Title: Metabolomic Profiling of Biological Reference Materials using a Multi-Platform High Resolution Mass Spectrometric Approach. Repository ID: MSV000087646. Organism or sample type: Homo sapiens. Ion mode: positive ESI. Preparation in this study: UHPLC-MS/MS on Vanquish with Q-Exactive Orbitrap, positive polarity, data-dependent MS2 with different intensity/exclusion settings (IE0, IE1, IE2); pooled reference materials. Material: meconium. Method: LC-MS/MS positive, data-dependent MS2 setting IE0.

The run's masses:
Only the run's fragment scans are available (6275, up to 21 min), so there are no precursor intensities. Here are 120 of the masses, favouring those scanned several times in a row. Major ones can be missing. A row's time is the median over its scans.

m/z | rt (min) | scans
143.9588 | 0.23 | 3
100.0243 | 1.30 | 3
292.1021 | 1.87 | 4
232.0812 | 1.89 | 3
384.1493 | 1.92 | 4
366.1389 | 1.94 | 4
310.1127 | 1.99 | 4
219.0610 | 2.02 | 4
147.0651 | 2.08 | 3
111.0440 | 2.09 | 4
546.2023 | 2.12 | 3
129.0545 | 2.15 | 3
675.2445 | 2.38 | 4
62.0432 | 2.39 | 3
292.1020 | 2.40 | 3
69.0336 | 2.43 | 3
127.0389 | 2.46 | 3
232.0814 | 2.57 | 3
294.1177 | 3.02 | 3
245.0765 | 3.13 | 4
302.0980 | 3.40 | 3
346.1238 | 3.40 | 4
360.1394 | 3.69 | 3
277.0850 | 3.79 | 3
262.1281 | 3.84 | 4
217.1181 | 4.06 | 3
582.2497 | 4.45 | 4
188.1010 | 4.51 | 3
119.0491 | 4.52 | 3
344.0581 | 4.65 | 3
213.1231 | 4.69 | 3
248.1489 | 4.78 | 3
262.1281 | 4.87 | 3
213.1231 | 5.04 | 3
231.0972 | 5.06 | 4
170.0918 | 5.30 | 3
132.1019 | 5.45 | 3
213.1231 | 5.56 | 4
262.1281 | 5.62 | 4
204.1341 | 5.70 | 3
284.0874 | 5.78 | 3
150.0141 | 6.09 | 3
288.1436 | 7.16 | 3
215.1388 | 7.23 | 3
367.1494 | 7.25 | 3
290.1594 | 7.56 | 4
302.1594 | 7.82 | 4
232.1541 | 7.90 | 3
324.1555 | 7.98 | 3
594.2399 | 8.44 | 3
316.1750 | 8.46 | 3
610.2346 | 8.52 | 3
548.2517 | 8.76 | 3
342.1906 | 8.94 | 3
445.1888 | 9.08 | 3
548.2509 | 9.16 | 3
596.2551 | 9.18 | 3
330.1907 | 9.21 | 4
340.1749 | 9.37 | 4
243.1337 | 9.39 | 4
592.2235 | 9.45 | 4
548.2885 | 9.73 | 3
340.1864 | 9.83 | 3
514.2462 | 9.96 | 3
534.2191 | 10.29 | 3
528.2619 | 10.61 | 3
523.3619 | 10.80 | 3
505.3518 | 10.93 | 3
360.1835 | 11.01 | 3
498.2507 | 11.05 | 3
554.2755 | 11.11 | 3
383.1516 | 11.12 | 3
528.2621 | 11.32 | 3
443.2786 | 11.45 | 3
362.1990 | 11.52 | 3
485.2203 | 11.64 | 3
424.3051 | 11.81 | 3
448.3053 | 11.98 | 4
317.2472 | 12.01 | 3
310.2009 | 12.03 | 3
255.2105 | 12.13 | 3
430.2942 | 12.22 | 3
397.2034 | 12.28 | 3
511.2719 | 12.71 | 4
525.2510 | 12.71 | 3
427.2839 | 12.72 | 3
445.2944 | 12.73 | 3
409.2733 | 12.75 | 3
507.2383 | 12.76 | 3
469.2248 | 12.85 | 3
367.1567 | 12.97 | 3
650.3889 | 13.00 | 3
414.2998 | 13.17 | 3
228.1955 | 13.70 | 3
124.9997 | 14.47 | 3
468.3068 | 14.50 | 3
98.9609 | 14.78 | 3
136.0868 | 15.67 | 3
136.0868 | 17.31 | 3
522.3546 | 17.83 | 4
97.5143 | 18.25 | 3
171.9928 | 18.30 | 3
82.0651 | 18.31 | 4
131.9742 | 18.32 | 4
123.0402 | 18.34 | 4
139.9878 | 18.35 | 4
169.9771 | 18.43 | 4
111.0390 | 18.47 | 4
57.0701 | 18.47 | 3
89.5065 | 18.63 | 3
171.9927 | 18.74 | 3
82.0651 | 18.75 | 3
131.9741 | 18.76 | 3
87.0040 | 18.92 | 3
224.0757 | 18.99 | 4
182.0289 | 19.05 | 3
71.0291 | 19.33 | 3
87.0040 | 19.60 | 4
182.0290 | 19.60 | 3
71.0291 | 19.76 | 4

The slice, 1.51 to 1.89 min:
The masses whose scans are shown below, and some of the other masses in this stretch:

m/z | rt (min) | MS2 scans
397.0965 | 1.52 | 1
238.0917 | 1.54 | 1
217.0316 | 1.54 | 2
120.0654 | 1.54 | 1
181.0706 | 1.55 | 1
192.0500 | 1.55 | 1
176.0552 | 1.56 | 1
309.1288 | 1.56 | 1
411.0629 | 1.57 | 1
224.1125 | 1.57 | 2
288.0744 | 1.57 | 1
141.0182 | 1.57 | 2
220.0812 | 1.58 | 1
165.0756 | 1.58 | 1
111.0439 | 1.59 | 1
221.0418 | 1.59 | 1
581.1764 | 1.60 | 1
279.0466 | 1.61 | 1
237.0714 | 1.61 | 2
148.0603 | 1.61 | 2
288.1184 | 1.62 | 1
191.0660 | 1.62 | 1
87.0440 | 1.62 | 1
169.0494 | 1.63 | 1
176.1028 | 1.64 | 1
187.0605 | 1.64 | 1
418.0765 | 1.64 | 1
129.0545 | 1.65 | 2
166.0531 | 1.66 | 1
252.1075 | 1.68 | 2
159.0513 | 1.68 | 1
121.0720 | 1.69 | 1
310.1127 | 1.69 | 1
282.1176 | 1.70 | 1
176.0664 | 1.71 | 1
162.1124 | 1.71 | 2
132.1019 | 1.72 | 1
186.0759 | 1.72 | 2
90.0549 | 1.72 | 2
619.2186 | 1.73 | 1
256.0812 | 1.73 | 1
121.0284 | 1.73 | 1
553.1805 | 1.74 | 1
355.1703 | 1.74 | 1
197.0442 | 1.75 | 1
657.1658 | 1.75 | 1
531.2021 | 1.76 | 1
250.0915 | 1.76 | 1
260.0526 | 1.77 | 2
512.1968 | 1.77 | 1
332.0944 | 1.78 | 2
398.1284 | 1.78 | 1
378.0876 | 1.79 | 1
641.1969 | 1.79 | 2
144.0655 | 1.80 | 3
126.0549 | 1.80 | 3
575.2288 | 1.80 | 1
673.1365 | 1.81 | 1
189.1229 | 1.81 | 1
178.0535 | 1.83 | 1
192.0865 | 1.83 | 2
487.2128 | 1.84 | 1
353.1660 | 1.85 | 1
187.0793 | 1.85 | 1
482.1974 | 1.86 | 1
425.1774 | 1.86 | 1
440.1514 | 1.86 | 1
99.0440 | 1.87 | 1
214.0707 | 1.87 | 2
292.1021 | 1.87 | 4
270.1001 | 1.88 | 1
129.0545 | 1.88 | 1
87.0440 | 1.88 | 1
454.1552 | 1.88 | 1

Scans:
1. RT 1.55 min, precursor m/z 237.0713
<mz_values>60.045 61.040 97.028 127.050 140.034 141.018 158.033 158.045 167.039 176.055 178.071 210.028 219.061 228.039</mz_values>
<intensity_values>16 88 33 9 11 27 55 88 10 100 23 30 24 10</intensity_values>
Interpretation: C7H13N2O7+; most likely C7H12N2O7 as [M+H]+. No structure assigned.
Ranked candidates for C7H12N2O7 [M+H]+:
0.14 NC(=O)NC1OC(C(=O)O)C(O)C(O)C1O (in silico)
0.04 NC(=O)NC(=O)C1OC(O)C(O)C(O)C1O (in silico)
0.82 other
Annotated peaks:
60.045: C2H6NO+ loss of C5H7NO6
97.028: C5H5O2+ loss of C2H8N2O5
127.050: C5H7N2O2+ loss of C2H6O5
140.034: C6H6NO3+
141.018: C6H5O4+
158.045: C6H8NO4+ loss of CH5NO3
176.055: C6H10NO5+ loss of CH3NO2
178.071: C6H12NO5+ loss of CHNO2
219.061: C7H11N2O6+ loss of H2O

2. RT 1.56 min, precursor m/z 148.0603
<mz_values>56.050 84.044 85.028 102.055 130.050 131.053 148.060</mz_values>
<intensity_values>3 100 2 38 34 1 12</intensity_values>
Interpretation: Putatively glutamic acid (C5H9NO4, [M+H]+): NC(CCC(=O)O)C(=O)O.
Annotated peaks:
56.050: C3H6N+ loss of C2H4O4
84.044: C4H6NO+ loss of CH2O2 + H2O
85.028: C4H5O2+ loss of CH5NO2
102.055: C4H8NO2+ loss of CH2O2
130.050: C5H8NO3+ loss of H2O
148.060: C5H10NO4+ (precursor)

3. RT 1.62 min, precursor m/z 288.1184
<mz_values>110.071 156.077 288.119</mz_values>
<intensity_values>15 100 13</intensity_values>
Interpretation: C11H18N3O6+; most likely C11H17N3O6 as [M+H]+. No structure assigned.
Ranked candidates for C11H17N3O6 [M+H]+:
0.22 n-ribosylhistidine, NC(Cc1cn(C2OC(CO)C(O)C2O)cn1)C(=O)O
0.78 other
Annotated peaks:
110.071: C5H8N3+ loss of C6H10O6
156.077: C6H10N3O2+ loss of C5H8O4
288.119: C11H18N3O6+ (precursor)

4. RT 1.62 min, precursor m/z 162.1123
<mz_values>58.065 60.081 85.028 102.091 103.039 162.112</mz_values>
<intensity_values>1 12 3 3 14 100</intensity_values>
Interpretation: Ion formula C7H16NO3+; adduct and structure open.
Annotated peaks:
58.065: C3H8N+ loss of C4H8O3
60.081: C3H10N+ loss of C4H6O3
85.028: C4H5O2+
102.091: C5H12NO+ loss of C2H4O2
103.039: C4H7O3+ loss of C3H9N
162.112: C7H16NO3+ (precursor)

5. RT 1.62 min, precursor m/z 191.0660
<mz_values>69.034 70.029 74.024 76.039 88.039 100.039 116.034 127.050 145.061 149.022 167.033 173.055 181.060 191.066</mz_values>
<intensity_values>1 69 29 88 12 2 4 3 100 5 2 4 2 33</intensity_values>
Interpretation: [M+H]+ of C6H10N2O5; best candidate, uncertain: H-ASP(GLY-OH)-OH, NC(CC(=O)NCC(=O)O)C(=O)O. Class: Carboxylic acids and derivatives.
Ranked candidates for C6H10N2O5 [M+H]+:
0.55 H-ASP(GLY-OH)-OH, NC(CC(=O)NCC(=O)O)C(=O)O
0.08 NC(CC(=O)O)C(=O)NCC(=O)O
0.37 other
Annotated peaks:
70.029: C3H4NO+ loss of C3H7NO4
74.024: C2H4NO2+ loss of C4H7NO3
76.039: C2H6NO2+ loss of C4H5NO3
88.039: C3H6NO2+ loss of C3H5NO3
145.061: C5H9N2O3+ loss of CH2O2
191.066: C6H11N2O5+ (precursor)

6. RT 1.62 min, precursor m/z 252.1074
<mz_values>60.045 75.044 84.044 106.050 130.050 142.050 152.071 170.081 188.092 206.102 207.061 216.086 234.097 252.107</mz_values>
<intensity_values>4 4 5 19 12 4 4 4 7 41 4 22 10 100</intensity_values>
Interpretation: [M+H]+ of C9H17NO7; best candidate, uncertain: O=C(O)CCC(NCC(O)C(O)CO)C(=O)O. Class: Carboxylic acids and derivatives.
Ranked candidates for C9H17NO7 [M+H]+:
0.58 O=C(O)CCC(NCC(O)C(O)CO)C(=O)O
0.42 other
Annotated peaks:
60.045: C2H6NO+ loss of C7H12O6
75.044: C3H7O2+ loss of C6H11NO5
84.044: C4H6NO+ loss of C5H12O6
106.050: C3H8NO3+ loss of C6H10O4
130.050: C5H8NO3+ loss of C4H10O4
142.050: C6H8NO3+
152.071: C8H10NO2+
170.081: C8H12NO3+
188.092: C8H14NO4+ loss of CH2O2 + H2O
206.102: C8H16NO5+ loss of CH2O2
216.086: C9H14NO5+ loss of 2 H2O
234.097: C9H16NO6+ loss of H2O
252.107: C9H18NO7+ (precursor)

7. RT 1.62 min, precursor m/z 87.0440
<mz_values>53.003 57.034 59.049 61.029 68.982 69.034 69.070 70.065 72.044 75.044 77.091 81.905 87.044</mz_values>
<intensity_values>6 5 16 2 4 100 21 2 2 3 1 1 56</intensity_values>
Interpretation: Ion formula C4H7O2+; adduct and structure open.
Annotated peaks:
53.003: C3HO+
57.034: C3H5O+ loss of CH2O
59.049: C3H7O+ loss of CO
69.034: C4H5O+ loss of H2O
87.044: C4H7O2+ (precursor)

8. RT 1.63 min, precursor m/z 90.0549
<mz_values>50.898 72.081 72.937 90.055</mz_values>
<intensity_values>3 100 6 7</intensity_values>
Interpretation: Ion formula C3H8NO2+; adduct and structure open. Much of the strong signal is not assigned to this ion.

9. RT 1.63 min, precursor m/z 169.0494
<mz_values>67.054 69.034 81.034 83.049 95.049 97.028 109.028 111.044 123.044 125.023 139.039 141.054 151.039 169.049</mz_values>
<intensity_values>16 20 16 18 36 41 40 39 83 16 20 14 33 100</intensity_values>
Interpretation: Ion formula C8H9O4+; adduct and structure open.
Annotated peaks:
67.054: C5H7+ loss of C3H2O4
69.034: C4H5O+ loss of C4H4O3
81.034: C5H5O+ loss of C3H4O3
83.049: C5H7O+ loss of C3H2O3
95.049: C6H7O+ loss of C2H2O3
97.028: C5H5O2+ loss of C3H4O2
109.028: C6H5O2+ loss of C2H4O2
111.044: C6H7O2+ loss of C2H2O2
123.044: C7H7O2+ loss of CH2O2
125.023: C6H5O3+ loss of C2H4O
139.039: C7H7O3+ loss of CH2O
141.054: C7H9O3+ loss of CO
151.039: C8H7O3+ loss of H2O
169.049: C8H9O4+ (precursor)

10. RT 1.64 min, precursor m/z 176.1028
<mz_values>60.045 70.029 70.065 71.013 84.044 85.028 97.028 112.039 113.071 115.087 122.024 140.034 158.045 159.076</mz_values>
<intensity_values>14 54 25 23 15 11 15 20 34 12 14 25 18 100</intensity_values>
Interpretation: Likely Citrulline, NC(=O)NCCCC(N)C(=O)O (C6H13N3O3, [M+H]+). Class: Carboxylic acids and derivatives. This scan alone may not settle the call.
Ranked candidates for C6H13N3O3 [M+H]+:
0.83 Citrulline, NC(=O)NCCCC(N)C(=O)O
0.17 other
Annotated peaks:
60.045: C2H6NO+ loss of C4H8N2O2
70.029: C3H4NO+ loss of C3H10N2O2
70.065: C4H8N+ loss of C2H6N2O3
71.013: C3H3O2+ loss of C3H11N3O
84.044: C4H6NO+ loss of C2H8N2O2
85.028: C4H5O2+ loss of C2H9N3O
97.028: C5H5O2+
112.039: C5H6NO2+
113.071: C5H9N2O+ loss of CH5NO2
115.087: C5H11N2O+ loss of CH3NO2
159.076: C6H11N2O3+ loss of NH3

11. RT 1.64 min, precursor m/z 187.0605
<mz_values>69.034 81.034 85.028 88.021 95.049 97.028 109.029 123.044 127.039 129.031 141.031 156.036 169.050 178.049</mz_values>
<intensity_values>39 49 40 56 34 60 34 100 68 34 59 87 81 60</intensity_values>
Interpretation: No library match. No confident formula. Precursor loses H2O to 169.050, C2H4O2 to 127.039, CH2O2 + H2O to 123.044. By mass alone: 127.039 C6H7O3+, 123.044 C7H7O2+, 109.029 C6H5O2+, 97.028 C5H5O2+, 95.049 C6H7O+, 85.028 C4H5O2+, 81.034 C5H5O+, 69.034 C4H5O+.

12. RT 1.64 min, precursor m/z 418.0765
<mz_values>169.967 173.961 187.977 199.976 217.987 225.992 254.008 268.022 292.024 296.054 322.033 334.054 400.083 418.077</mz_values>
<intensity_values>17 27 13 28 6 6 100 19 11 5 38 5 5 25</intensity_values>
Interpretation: Likely iron adduct ion: FeC12H26O12+.

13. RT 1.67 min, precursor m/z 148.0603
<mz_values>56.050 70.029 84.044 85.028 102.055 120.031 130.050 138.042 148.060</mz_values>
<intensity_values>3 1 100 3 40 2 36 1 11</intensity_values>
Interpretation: [M+H]+ of glutamic acid (C5H9NO4); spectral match. NC(CCC(=O)O)C(=O)O. Class: Organic acids and derivatives > Carboxylic acids and derivatives.
Annotated peaks:
56.050: C3H6N+ loss of C2H4O4
84.044: C4H6NO+ loss of CH2O2 + H2O
85.028: C4H5O2+ loss of CH5NO2
102.055: C4H8NO2+ loss of CH2O2
130.050: C5H8NO3+ loss of H2O
148.060: C5H10NO4+ (precursor)

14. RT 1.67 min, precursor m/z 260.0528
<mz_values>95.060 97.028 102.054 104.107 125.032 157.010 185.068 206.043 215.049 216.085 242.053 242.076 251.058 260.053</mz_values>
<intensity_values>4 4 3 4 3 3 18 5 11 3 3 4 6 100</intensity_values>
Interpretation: C8H15KNO6+; most likely C8H15NO6 as [M+K]+. No structure assigned. Another ion of the same compound would help confirm this.
Annotated peaks:
97.028: C5H5O2+
102.054: C4H8NO2+ loss of C4H7KO4
104.107: C5H14NO+ loss of C3HKO5
185.068: C8H11NO4+•
206.043: C5H13KNO5+ loss of C3H2O
260.053: C8H15KNO6+ (precursor)

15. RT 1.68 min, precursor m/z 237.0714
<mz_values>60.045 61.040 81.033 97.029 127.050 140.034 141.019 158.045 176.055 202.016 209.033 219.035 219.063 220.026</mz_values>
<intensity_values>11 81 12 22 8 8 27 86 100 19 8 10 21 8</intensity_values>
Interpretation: C7H13N2O7+; most likely C7H12N2O7 as [M+H]+. No structure assigned.
Ranked candidates for C7H12N2O7 [M+H]+:
0.14 NC(=O)NC1OC(C(=O)O)C(O)C(O)C1O (in silico)
0.04 NC(=O)NC(=O)C1OC(O)C(O)C(O)C1O (in silico)
0.82 other
Annotated peaks:
60.045: C2H6NO+ loss of C5H7NO6
81.033: C5H5O+ loss of C2H8N2O6
97.029: C5H5O2+ loss of C2H8N2O5
127.050: C5H7N2O2+ loss of C2H6O5
140.034: C6H6NO3+
141.019: C6H5O4+
158.045: C6H8NO4+ loss of CH5NO3
176.055: C6H10NO5+ loss of CH3NO2

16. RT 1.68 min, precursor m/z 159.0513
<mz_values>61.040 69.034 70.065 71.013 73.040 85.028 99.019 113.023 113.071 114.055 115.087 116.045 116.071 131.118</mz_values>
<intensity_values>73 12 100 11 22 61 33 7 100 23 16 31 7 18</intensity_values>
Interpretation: C4H7N4O3+; most likely C4H6N4O3 as [M+H]+. No structure assigned.

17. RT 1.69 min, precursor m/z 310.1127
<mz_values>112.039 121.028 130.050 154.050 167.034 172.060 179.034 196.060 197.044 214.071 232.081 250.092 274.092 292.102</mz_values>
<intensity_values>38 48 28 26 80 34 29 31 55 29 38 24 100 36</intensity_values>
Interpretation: C11H19NO9, seen as [M+H]+. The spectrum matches N-acetylneuraminate, CC(=O)NC1C(O)CC(O)(C(=O)O)OC1C(O)C(O)CO (MSI level 2). The isomer Aceneuramic acid (CC(=O)NC(C(O)CC(=O)C(=O)O)C(O)C(O)C(O)CO) fits about as well. (Organooxygen compounds).
Annotated peaks:
112.039: C5H6NO2+ loss of C6H14O7
121.028: C7H5O2+
130.050: C5H8NO3+ loss of C6H12O6
154.050: C7H8NO3+
167.034: C8H7O4+
172.060: C7H10NO4+ loss of C4H10O5
179.034: C9H7O4+
196.060: C9H10NO4+
197.044: C9H9O5+
214.071: C9H12NO5+
232.081: C9H14NO6+ loss of C2H6O3
250.092: C9H16NO7+ loss of C2H4O2
274.092: C11H16NO7+ loss of 2 H2O
292.102: C11H18NO8+ loss of H2O

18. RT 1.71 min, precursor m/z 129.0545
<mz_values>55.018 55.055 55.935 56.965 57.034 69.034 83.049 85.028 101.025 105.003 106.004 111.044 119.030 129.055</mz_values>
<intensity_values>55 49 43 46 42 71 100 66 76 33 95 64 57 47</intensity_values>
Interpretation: Ion formula C6H9O3+; adduct and structure open.

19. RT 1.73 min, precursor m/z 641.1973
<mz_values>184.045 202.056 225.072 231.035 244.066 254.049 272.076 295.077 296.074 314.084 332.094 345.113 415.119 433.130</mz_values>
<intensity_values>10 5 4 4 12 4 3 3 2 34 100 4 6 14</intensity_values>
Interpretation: Ion formula C22H38N2NaO18+; adduct and structure open. Another ion of the same compound would help confirm this.
Annotated peaks:
184.045: C4H10NO7+
202.056: C4H12NO8+
225.072: C6H13N2O7+
244.066: C6H14NO9+
314.084: C11H17NNaO8+
332.094: C11H19NNaO9+
415.119: C13H23N2O13+

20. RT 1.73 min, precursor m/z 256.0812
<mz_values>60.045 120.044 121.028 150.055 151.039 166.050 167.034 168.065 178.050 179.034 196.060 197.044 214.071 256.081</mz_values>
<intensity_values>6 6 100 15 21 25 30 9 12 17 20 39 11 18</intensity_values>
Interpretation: Level 3: related to the [M+H-2H2O]+ ion of N-acetylneuraminate, CC(=O)NC1C(O)CC(O)(C(=O)O)OC1C(O)C(O)CO, with -H2O (-18.0106 Da). That gives C11H14NO6+. The formula is firmer than the structure.
Annotated peaks:
60.045: C2H6NO+ loss of C9H8O5
120.044: C7H6NO+ loss of C4H8O5
121.028: C7H5O2+ loss of C4H9NO4
150.055: C8H8NO2+ loss of C3H6O4
151.039: C8H7O3+ loss of C3H7NO3
166.050: C8H8NO3+ loss of C3H6O3
167.034: C8H7O4+ loss of C3H7NO2
168.065: C8H10NO3+ loss of C3H4O3
178.050: C9H8NO3+ loss of C2H6O3
179.034: C9H7O4+ loss of C2H7NO2
196.060: C9H10NO4+ loss of C2H4O2
197.044: C9H9O5+ loss of C2H5NO
214.071: C9H12NO5+ loss of C2H2O
256.081: C11H14NO6+ (precursor)

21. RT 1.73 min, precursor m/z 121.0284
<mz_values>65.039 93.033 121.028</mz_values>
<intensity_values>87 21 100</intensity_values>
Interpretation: Ion formula C7H5O2+; adduct and structure open. May be an in-source fragment.
Annotated peaks:
65.039: C5H5+ loss of C2O2
93.033: C6H5O+ loss of CO
121.028: C7H5O2+ (precursor)

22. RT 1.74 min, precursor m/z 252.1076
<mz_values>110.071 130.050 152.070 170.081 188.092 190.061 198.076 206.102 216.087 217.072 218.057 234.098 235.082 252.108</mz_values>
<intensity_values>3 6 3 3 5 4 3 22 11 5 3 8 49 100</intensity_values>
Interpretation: Ion formula C9H18NO7+; adduct and structure open. Class: Carboxylic acids and derivatives.
Annotated peaks:
130.050: C5H8NO3+ loss of C4H10O4
152.070: C8H10NO2+
170.081: C8H12NO3+
188.092: C8H14NO4+ loss of CH2O2 + H2O
198.076: C9H12NO4+ loss of 3 H2O
206.102: C8H16NO5+ loss of CH2O2
216.087: C9H14NO5+ loss of 2 H2O
217.072: C9H13O6+ loss of H2O + NH3
234.098: C9H16NO6+ loss of H2O
252.108: C9H18NO7+ (precursor)

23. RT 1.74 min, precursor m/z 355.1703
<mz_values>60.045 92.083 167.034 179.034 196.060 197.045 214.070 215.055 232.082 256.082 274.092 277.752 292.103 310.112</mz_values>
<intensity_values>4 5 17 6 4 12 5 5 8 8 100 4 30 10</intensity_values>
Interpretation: [M+NH4]+ of C13H23NO9; best candidate, uncertain: CCOC1(C(=O)O)CC(O)C(NC(C)=O)C(C(O)C(O)CO)O1. Class: Organooxygen compounds.
Ranked candidates for C13H23NO9 [M+NH4]+:
0.52 CCOC1(C(=O)O)CC(O)C(NC(C)=O)C(C(O)C(O)CO)O1
0.04 CCOC(C(O)CO)C1OC(O)(C(=O)O)CC(O)C1NC(C)=O
0.44 other
Annotated peaks:
167.034: C8H7O4+
179.034: C9H7O4+
256.082: C11H14NO6+
274.092: C11H16NO7+
292.103: C11H18NO8+
310.112: C11H20NO9+ loss of C2H7N

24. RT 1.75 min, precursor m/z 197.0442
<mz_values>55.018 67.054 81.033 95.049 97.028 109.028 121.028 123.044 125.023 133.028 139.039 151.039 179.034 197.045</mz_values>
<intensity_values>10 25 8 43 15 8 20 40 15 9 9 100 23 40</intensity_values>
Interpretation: Ion formula C9H9O5+; adduct and structure open. May be an in-source fragment.
Annotated peaks:
55.018: C3H3O+ loss of C6H6O4
67.054: C5H7+ loss of C4H2O5
81.033: C5H5O+ loss of C4H4O4
95.049: C6H7O+ loss of C3H2O4
97.028: C5H5O2+ loss of C4H4O3
109.028: C6H5O2+ loss of C3H4O3
121.028: C7H5O2+ loss of C2H4O3
123.044: C7H7O2+ loss of C2H2O3
125.023: C6H5O3+ loss of C3H4O2
133.028: C8H5O2+ loss of CH2O2 + H2O
139.039: C7H7O3+ loss of C2H2O2
151.039: C8H7O3+ loss of CH2O2
179.034: C9H7O4+ loss of H2O
197.045: C9H9O5+ (precursor)

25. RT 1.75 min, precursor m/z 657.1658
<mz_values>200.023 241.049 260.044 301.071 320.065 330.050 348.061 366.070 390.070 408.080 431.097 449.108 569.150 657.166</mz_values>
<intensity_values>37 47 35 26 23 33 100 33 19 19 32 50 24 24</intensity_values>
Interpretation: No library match. Formula candidates: C20H39N2O18P2+, score 0.08.

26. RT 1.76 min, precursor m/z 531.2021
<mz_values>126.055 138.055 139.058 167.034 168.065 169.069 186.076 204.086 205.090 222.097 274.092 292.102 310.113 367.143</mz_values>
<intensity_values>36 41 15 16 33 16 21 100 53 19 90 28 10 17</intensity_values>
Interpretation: Best ion formula, uncertain: C19H35N2O15+. Class: Organooxygen compounds.
Annotated peaks:
126.055: C6H8NO2+
138.055: C7H8NO2+
167.034: C8H7O4+
168.065: C8H10NO3+
186.076: C8H12NO4+
204.086: C8H14NO5+
222.097: C8H16NO6+
274.092: C11H16NO7+
292.102: C11H18NO8+
310.113: C11H20NO9+

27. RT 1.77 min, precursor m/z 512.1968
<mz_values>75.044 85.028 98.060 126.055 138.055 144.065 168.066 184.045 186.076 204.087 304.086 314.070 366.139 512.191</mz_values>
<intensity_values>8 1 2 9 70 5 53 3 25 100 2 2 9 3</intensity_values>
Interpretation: [M+H-H2O]+ of C20H35NO15; a weak lead is globo-H, CC(=O)NC1C(O)OC(CO)C(O)C1OC1OC(CO)C(O)C(O)C1OC1OC(C)C(O)C(O)C1O or something close to it. Class: Organooxygen compounds.
Ranked candidates for C20H35NO15 [M+H-H2O]+:
0.31 globo-H, CC(=O)NC1C(O)OC(CO)C(O)C1OC1OC(CO)C(O)C(O)C1OC1OC(C)C(O)C(O)C1O
0.08 Glycan Le-X Trisaccharide, CC(=O)NC1C(O)OC(CO)C(OC2OC(CO)C(O)C(O)C2O)C1OC1OC(C)C(O)C(O)C1O
0.06 Glycan Le-A Trisaccharide, CC(=O)NC1C(O)OC(CO)C(OC2OC(C)C(O)C(O)C2O)C1OC1OC(CO)C(O)C(O)C1O
0.55 other
Annotated peaks:
75.044: C3H7O2+
126.055: C6H8NO2+
138.055: C7H8NO2+
144.065: C6H10NO3+
168.066: C8H10NO3+
186.076: C8H12NO4+
204.087: C8H14NO5+
366.139: C14H24NO10+ loss of C6H10O4
512.191: C20H34NO14+ (precursor)

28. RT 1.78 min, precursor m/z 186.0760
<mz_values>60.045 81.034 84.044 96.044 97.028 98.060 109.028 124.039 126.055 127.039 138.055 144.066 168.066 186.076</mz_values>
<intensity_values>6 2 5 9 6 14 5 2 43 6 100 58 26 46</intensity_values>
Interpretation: Ion formula C8H12NO4+; adduct and structure open. Class: Organooxygen compounds. May be an in-source fragment.
Annotated peaks:
60.045: C2H6NO+ loss of C6H6O3
84.044: C4H6NO+ loss of C4H6O3
96.044: C5H6NO+ loss of C3H6O3
97.028: C5H5O2+ loss of C3H7NO2
98.060: C5H8NO+ loss of C3H4O3
109.028: C6H5O2+ loss of C2H7NO2
126.055: C6H8NO2+ loss of C2H4O2
127.039: C6H7O3+ loss of C2H5NO
138.055: C7H8NO2+ loss of CH4O2
144.066: C6H10NO3+ loss of C2H2O
168.066: C8H10NO3+ loss of H2O
186.076: C8H12NO4+ (precursor)

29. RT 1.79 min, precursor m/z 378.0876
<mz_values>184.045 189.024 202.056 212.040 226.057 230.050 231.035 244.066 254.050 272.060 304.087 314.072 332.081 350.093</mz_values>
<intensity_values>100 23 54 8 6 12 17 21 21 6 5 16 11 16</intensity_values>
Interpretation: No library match. No confident formula. Precursor loses CO to 350.093, CH2O2 to 332.081, CH2O2 + H2O to 314.072, C6H8O6 to 202.056.

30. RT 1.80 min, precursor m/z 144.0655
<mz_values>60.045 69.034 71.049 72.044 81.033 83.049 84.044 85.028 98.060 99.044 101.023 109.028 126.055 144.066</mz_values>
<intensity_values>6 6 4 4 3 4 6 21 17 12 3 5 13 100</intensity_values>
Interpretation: Ion formula C6H10NO3+; adduct and structure open. May be an in-source fragment.
Annotated peaks:
60.045: C2H6NO+ loss of C4H4O2
69.034: C4H5O+ loss of C2H5NO2
71.049: C4H7O+ loss of C2H3NO2
72.044: C3H6NO+ loss of C3H4O2
81.033: C5H5O+ loss of CH5NO2
83.049: C5H7O+ loss of CH3NO2
84.044: C4H6NO+ loss of C2H4O2
85.028: C4H5O2+ loss of C2H5NO
98.060: C5H8NO+ loss of CH2O2
99.044: C5H7O2+ loss of CH3NO
101.023: C4H5O3+ loss of C2H5N
109.028: C6H5O2+ loss of H2O + NH3
126.055: C6H8NO2+ loss of H2O
144.066: C6H10NO3+ (precursor)

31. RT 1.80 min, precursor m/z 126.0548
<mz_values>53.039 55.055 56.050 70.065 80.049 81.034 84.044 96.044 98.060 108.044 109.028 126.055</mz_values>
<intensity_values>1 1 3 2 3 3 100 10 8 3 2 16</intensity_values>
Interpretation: Ion formula C6H8NO2+; adduct and structure open. May be an in-source fragment.
Annotated peaks:
84.044: C4H6NO+ loss of C2H2O
96.044: C5H6NO+ loss of CH2O
98.060: C5H8NO+ loss of CO
126.055: C6H8NO2+ (precursor)

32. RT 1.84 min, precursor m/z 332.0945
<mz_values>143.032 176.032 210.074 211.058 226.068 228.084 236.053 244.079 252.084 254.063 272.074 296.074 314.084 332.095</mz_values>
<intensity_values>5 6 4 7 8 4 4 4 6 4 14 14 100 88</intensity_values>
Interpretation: Comes out with scan 17, and together they fit one molecule, C11H19NO9, as [M+H]+ there and [M+Na]+ here. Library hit: N-acetylneuraminate; C11H19NO9; [M+Na]+; CC(=O)NC1C(O)CC(O)(C(=O)O)OC1C(O)C(O)CO. Compound class: Organic oxygen compounds > Organooxygen compounds.
Annotated peaks:
143.032: C4H8NaO4+ loss of C7H11NO5
210.074: C8H13NNaO4+ loss of C3H6O5
211.058: C8H12NaO5+ loss of C3H7NO4
226.068: C8H13NNaO5+ loss of C3H6O4
228.084: C8H15NNaO5+ loss of C3H4O4
244.079: C8H15NNaO6+ loss of C3H4O3
252.084: C10H15NNaO5+ loss of CH4O4
254.063: C9H13NNaO6+ loss of C2H6O3
272.074: C9H15NNaO7+ loss of C2H4O2
314.084: C11H17NNaO8+ loss of H2O
332.095: C11H19NNaO9+ (precursor)

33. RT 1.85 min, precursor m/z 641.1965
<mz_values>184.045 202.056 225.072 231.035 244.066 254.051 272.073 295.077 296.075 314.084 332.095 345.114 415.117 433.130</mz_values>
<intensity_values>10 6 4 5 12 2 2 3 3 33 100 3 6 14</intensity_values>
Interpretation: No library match. Formula candidates: C31H33N2O13+, score 0.25.

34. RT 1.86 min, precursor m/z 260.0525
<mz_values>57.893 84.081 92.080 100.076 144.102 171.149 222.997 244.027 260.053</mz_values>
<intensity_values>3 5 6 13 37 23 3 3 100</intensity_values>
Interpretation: [M+K]+ of C8H15NO6; a weak lead is N-acetylglucosamine, CC(=O)NC1C(O)OC(CO)C(O)C1O or something close to it. Class: Organooxygen compounds. Another ion of the same compound would help confirm this.
Annotated peaks:
84.081: C5H10N+ loss of C3H5KO6
100.076: C5H10NO+ loss of C3H5KO5
260.053: C8H15KNO6+ (precursor)

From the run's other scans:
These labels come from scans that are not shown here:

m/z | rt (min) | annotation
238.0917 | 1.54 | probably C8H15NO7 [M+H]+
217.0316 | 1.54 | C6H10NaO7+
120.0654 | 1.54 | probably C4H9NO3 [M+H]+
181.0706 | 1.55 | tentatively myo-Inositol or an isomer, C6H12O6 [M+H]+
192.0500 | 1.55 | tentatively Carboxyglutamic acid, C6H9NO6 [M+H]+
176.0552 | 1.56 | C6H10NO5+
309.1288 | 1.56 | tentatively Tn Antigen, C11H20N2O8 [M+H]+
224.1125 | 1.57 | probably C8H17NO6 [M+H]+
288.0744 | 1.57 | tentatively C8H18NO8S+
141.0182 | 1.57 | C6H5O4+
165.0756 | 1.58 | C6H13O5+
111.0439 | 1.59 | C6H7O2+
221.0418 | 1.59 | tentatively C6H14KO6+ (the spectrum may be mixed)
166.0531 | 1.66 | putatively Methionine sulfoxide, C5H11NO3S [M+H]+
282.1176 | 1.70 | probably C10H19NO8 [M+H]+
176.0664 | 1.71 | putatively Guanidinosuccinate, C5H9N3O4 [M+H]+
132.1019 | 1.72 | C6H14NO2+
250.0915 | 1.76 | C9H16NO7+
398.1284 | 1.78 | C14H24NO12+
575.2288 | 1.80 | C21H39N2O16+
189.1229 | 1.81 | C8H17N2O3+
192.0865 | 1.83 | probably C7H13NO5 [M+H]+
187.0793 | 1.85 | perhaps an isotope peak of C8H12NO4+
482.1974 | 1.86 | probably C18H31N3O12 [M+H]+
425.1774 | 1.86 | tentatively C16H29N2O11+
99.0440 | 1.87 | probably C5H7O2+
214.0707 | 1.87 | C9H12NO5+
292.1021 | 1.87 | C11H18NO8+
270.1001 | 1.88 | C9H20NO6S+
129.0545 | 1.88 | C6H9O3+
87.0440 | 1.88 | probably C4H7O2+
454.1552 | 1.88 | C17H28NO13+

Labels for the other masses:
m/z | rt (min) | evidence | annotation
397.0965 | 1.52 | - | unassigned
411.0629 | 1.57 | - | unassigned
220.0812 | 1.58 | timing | probably [M+H-H2O]+ of the molecule that gives 238.0917 (C8H15NO7)
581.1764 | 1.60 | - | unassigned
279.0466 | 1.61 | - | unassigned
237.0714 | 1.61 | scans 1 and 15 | probably C7H12N2O7 [M+H]+
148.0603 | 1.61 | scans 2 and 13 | putatively glutamic acid, C5H9NO4 [M+H]+
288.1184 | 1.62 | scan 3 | probably C11H17N3O6 [M+H]+
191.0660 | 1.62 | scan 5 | tentatively H-ASP(GLY-OH)-OH, C6H10N2O5 [M+H]+
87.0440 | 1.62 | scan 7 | C4H7O2+
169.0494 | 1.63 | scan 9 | C8H9O4+
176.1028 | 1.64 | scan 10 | likely Citrulline, C6H13N3O3 [M+H]+
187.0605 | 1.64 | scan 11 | unassigned
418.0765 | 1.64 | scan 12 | probably an iron adduct ion
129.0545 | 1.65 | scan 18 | probably C6H9O3+
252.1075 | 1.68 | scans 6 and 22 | tentatively O=C(O)CCC(NCC(O)C(O)CO)C(=O)O, C9H17NO7 [M+H]+
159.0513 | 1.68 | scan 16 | probably C4H6N4O3 [M+H]+
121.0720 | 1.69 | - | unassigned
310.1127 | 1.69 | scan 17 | putatively N-acetylneuraminate or an isomer, C11H19NO9 [M+H]+
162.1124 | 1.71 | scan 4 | C7H16NO3+
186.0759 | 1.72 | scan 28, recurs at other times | C8H12NO4+ (perhaps background, or a peak's tail)
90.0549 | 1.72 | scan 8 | probably C3H8NO2+ (the spectrum may be mixed)
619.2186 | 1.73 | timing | probably [2M+H]+ of the molecule that gives 310.1127 (putatively N-acetylneuraminate or an isomer)
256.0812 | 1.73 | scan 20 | C11H14NO6+
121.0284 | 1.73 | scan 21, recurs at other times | C7H5O2+ (perhaps background, or a peak's tail)
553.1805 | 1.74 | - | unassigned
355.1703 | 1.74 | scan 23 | tentatively CCOC1(C(=O)O)CC(O)C(NC(C)=O)C(C(O)C(O)CO)O1, C13H23NO9 [M+NH4]+
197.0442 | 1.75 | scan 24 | C9H9O5+
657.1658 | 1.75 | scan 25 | unassigned
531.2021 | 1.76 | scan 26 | tentatively C19H35N2O15+
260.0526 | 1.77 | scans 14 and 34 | tentatively N-acetylglucosamine or an isomer, C8H15NO6 [M+K]+
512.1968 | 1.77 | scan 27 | tentatively globo-H or an isomer, C20H35NO15 [M+H-H2O]+
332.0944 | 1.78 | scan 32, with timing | probably [M+Na]+ of the molecule that gives 310.1127 (putatively N-acetylneuraminate or an isomer)
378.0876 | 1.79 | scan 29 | unassigned
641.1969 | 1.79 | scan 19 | probably C22H38N2NaO18+
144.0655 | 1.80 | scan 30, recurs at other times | C6H10NO3+ (perhaps background, or a peak's tail)
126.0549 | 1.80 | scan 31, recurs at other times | C6H8NO2+ (perhaps background, or a peak's tail)
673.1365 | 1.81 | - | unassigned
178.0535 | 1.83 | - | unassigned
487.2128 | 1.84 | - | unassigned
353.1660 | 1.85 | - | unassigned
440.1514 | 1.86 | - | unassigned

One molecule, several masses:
- At 1.54 min, 2 masses probably come from one molecule, C8H15NO7: 238.0917 [M+H]+ and 220.0812 [M+H-H2O]+.
- At 1.69 min, 3 masses probably come from one molecule, putatively N-acetylneuraminate or an isomer (C11H19NO9): 310.1127 [M+H]+, 332.0944 [M+Na]+ and 619.2186 [2M+H]+.